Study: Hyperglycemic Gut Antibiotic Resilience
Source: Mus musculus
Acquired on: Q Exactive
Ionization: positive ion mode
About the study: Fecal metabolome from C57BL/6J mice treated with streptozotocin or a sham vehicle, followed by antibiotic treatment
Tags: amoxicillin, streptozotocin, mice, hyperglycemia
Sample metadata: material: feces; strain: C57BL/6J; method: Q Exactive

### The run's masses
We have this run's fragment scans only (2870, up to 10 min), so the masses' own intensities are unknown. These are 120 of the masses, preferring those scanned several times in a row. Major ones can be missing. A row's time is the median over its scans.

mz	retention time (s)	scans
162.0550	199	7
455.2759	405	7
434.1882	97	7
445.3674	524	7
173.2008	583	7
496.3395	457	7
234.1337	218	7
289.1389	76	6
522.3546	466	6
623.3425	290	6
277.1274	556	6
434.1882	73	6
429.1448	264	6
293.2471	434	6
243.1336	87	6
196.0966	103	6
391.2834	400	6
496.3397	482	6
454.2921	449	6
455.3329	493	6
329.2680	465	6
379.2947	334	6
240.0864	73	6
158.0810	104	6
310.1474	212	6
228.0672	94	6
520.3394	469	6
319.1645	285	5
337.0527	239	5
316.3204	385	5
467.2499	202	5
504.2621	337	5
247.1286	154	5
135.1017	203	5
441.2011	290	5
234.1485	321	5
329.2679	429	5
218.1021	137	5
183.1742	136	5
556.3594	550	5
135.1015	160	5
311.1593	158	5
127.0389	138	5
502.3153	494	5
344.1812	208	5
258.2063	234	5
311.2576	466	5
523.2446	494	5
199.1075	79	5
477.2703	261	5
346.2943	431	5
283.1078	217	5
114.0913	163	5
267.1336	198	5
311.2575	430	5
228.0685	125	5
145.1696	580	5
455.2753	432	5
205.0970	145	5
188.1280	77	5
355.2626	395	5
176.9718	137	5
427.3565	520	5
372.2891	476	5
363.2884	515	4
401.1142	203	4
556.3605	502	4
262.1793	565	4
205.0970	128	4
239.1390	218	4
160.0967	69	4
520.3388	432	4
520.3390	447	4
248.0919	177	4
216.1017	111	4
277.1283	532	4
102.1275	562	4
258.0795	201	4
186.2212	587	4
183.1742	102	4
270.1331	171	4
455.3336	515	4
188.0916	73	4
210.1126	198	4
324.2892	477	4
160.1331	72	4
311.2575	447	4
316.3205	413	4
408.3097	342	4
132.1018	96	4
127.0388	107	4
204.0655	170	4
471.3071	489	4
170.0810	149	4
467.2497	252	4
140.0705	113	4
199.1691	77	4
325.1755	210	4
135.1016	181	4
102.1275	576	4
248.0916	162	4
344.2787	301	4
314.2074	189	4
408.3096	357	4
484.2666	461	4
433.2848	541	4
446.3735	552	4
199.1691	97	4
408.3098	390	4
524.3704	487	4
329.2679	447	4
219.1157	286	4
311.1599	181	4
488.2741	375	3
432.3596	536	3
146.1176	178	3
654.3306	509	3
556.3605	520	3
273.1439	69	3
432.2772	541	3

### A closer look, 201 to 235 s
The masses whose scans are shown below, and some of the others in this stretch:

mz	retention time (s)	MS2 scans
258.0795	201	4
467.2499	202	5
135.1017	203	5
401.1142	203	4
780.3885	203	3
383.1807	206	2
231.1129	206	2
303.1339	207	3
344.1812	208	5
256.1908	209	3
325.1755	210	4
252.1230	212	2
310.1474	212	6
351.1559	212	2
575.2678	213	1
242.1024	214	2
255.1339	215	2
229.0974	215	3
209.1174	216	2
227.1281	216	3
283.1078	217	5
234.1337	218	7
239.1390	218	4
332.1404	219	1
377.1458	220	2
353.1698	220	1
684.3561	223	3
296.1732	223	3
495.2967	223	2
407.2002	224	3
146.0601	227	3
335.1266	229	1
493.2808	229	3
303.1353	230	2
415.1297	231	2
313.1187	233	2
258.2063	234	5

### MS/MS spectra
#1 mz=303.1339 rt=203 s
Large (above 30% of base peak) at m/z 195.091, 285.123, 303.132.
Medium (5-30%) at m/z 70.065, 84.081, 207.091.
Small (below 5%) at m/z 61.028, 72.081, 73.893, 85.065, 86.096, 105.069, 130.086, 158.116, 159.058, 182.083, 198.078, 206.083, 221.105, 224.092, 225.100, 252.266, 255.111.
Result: The ion is C16H19N2O4+.

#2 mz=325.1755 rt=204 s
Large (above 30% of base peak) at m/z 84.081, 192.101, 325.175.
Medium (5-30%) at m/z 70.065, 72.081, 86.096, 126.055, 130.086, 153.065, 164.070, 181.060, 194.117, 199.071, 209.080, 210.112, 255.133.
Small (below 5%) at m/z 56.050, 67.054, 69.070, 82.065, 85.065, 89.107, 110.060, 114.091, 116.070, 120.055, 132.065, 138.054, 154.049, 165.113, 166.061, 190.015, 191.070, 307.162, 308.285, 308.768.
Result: Tentative composition C16H25N2O5+.

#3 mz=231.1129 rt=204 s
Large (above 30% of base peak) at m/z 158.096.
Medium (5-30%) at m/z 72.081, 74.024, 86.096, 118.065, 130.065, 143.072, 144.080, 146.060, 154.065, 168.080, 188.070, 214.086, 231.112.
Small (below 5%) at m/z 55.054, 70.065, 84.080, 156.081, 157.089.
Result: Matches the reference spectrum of Tetrahydroharman-3-carboxylic acid. Formula C13H14N2O2, ion [M+H]+, structure CC1NC(C(=O)O)Cc2c1[nH]c1ccccc21. Regioisomers cannot be ruled out by MS2.

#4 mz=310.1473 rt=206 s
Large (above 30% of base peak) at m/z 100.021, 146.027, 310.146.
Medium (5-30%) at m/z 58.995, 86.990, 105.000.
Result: Assigned ions: 146.027 C5H8NO2S+, 105.000 C3H5O2S+, 100.021 C4H6NS+, 86.990 C3H3OS+, 58.995 C2H3S+. Ion C16H24NO3S+; neutral C16H23NO3S, RDBE 6; structure open.

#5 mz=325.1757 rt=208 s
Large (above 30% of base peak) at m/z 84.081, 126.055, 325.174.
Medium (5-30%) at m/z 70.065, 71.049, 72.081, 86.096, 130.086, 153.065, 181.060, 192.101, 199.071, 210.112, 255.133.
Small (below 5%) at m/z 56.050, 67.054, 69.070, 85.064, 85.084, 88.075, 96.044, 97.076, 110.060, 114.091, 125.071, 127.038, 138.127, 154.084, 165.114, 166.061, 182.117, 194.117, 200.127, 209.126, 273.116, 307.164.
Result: Peaks explained: 255.133 C12H19N2O4+, 199.071 C8H11N2O4+, 153.065 C7H9N2O2+, 130.086 C6H12NO2+, 126.055 C6H8NO2+, 84.081 C5H10N+. Tentative composition C16H25N2O5+.

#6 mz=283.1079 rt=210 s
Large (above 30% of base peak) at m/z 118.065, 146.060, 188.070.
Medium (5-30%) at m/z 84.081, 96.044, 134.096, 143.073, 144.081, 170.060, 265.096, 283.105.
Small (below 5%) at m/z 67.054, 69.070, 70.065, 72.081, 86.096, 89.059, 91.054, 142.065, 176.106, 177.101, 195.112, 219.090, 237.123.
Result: The ion is C16H15N2O3+.
Possible structures for C16H15N2O3 [M]+ (probability): O=C(O)C(Cc1c[nH]c2ccccc12)[n+]1cccc(O)c1 (in silico), p=0.23 | none of these, p=0.77

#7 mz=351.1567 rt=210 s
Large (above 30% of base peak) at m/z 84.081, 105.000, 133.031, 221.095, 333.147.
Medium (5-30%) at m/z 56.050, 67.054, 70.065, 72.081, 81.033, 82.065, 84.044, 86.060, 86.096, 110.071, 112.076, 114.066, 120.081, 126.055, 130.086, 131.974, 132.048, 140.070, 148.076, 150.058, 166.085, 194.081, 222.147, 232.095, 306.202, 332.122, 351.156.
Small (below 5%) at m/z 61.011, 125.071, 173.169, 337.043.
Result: Losses from the precursor: H2O to 333.147. By mass alone: 140.070 C7H10NO2+, 86.096 C5H12N+, 86.060 C4H8NO+, 84.081 C5H10N+, 70.065 C4H8N+. Ranked ion formulas (unconfirmed): C14H27N2O6S+, score 0.08. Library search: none.

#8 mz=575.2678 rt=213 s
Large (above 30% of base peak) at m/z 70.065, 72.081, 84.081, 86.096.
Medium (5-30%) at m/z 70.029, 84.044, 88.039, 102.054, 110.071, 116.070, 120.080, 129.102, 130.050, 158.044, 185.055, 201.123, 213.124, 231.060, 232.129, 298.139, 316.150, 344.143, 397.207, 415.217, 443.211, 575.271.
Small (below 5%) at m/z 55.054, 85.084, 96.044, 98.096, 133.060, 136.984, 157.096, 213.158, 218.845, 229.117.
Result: By mass alone: 86.096 C5H12N+, 84.081 C5H10N+, 72.081 C4H10N+, 70.065 C4H8N+, 70.029 C3H4NO+. Formula: undetermined. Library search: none.

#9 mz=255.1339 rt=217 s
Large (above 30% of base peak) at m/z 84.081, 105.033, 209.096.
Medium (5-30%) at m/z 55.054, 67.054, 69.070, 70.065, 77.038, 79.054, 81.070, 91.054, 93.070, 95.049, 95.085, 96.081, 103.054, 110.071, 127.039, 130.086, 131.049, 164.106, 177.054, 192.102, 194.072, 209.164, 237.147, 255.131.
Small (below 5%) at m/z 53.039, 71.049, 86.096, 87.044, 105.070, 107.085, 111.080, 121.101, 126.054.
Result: The ion is C12H19N2O4+. Likely class: Carboxylic acids and derivatives. This scan alone may not settle the call.
Possible structures for C12H18N2O4 [M+H]+ (probability): Pyridosine, Cc1cc(=O)c(O)cn1CCCCC(N)C(=O)O, p=0.05 | pyrraline, NC(CCCCn1c(C=O)ccc1CO)C(=O)O, p=0.03 | 2-acetamido-6-(5-oxo-2H-pyrrol-1-yl)hexanoic acid, CC(=O)NC(CCCCN1CC=CC1=O)C(=O)O, p=0.03 | none of these, p=0.89

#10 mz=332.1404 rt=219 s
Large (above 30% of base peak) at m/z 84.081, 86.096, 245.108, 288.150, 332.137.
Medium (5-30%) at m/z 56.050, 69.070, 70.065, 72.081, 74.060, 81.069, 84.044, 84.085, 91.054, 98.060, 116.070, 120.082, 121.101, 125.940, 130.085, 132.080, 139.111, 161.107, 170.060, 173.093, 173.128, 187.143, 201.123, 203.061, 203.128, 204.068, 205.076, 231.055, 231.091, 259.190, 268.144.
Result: Losses from the precursor: CO2 to 288.150. By mass alone: 173.128 C8H17N2O2+, 86.096 C5H12N+, 84.081 C5H10N+, 72.081 C4H10N+, 70.065 C4H8N+. Formula: undetermined. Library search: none.

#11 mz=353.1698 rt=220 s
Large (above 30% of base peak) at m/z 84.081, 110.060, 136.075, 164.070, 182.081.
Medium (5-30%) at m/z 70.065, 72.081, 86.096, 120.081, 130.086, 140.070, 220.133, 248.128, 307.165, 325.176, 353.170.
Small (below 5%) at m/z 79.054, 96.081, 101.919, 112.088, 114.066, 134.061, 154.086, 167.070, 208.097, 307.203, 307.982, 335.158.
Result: Tentative composition C17H25N2O6+. This scan alone may not settle the call.

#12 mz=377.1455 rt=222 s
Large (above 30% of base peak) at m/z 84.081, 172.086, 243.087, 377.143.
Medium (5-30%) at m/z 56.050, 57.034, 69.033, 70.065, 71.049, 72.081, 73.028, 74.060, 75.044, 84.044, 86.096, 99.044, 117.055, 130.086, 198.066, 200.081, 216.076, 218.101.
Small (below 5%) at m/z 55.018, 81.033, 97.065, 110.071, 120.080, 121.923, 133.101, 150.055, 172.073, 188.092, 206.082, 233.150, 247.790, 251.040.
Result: Likely Riboflavin, Cc1cc2nc3c(=O)[nH]c(=O)nc-3n(CC(O)C(O)C(O)CO)c2cc1C (C17H20N4O6, [M+H]+).
Possible structures for C17H20N4O6 [M+H]+ (probability): Riboflavin, Cc1cc2nc3c(=O)[nH]c(=O)nc-3n(CC(O)C(O)C(O)CO)c2cc1C, p=0.85 | none of these, p=0.15

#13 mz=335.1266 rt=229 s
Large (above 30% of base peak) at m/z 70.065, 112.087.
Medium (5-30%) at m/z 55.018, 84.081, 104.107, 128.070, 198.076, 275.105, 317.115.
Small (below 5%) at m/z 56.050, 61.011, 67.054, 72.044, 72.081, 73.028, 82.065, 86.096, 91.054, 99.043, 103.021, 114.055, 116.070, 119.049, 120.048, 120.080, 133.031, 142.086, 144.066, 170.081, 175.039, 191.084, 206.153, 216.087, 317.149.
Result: Losses from the precursor: H2O to 317.115, C2H4O2 to 275.105. Peaks explained: 275.105 C11H19N2O4S+, 198.076 C9H12NO4+, 70.065 C4H8N+. Tentative composition C13H23N2O6S+.
Possible structures for C13H22N2O6S [M+H]+ (probability): CC(=O)SCCNC(=O)CCNC(=O)C(O)C(C)(C)C(=O)O (in silico), p=0.07 | CC(=O)NCCSC(=O)CCNC(=O)C(O)C(C)(C)C(=O)O (in silico), p=0.05 | none of these, p=0.88

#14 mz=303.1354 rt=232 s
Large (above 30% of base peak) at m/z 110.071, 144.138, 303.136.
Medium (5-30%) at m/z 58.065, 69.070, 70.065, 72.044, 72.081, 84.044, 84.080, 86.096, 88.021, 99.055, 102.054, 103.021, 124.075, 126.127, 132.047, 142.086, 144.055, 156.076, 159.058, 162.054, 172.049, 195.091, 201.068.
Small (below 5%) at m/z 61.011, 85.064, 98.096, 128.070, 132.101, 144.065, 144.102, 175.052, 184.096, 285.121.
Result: Tentative composition C13H23N2O4S+.

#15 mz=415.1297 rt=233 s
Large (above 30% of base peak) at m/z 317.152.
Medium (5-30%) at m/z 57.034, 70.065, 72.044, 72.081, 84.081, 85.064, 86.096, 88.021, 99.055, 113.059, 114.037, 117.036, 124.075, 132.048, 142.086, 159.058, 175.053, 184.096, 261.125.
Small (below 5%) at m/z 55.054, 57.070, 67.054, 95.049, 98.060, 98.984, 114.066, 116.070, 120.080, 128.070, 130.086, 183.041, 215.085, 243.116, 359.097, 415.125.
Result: Losses from the precursor: H3PO4 to 317.152. Likely CCC(=O)SCCNC(=O)CCNC(=O)C(O)C(C)(C)COP(=O)(O)O (C14H27N2O8PS, [M+H]+).
Possible structures for C14H27N2O8PS [M+H]+ (probability): CCC(=O)SCCNC(=O)CCNC(=O)C(O)C(C)(C)COP(=O)(O)O, p=0.77 | none of these, p=0.23

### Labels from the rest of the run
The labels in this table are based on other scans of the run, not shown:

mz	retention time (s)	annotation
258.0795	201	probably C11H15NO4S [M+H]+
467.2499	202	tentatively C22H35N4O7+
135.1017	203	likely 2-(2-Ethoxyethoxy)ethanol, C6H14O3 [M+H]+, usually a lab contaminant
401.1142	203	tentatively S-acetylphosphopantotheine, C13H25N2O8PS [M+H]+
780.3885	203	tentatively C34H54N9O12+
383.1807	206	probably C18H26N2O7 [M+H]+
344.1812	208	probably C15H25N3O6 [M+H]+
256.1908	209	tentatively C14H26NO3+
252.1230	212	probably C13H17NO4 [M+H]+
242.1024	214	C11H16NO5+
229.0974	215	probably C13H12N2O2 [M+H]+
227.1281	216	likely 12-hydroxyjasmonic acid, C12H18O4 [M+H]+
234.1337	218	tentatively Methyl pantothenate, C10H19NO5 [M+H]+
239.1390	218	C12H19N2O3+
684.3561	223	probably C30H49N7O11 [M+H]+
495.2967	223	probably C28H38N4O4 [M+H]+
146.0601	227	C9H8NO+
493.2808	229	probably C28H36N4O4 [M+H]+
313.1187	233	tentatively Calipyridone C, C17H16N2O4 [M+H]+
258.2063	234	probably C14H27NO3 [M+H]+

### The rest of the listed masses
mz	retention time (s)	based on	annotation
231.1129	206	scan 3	putatively Tetrahydroharman-3-carboxylic acid, C13H14N2O2 [M+H]+
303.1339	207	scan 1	C16H19N2O4+
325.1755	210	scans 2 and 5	tentatively C16H25N2O5+
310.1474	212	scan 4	C16H24NO3S+
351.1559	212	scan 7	unknown
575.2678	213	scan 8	unknown
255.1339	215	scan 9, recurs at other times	probably C12H19N2O4+ (perhaps background, or a peak's tail)
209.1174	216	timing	probably [M+H-H2O]+ of the molecule that gives 227.1281 (likely 12-hydroxyjasmonic acid)
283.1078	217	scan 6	C16H15N2O3+
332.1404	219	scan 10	unknown
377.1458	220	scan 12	likely Riboflavin, C17H20N4O6 [M+H]+
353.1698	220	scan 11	tentatively C17H25N2O6+
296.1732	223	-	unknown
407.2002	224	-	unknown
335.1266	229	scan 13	tentatively C13H23N2O6S+
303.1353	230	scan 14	tentatively C13H23N2O4S+
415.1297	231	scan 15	likely CCC(=O)SCCNC(=O)CCNC(=O)C(O)C(C)(C)COP(=O)(O)O, C14H27N2O8PS [M+H]+

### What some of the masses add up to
- At 216 s, 2 masses probably come from one molecule, likely 12-hydroxyjasmonic acid (C12H18O4): 227.1281 [M+H]+ and 209.1174 [M+H-H2O]+.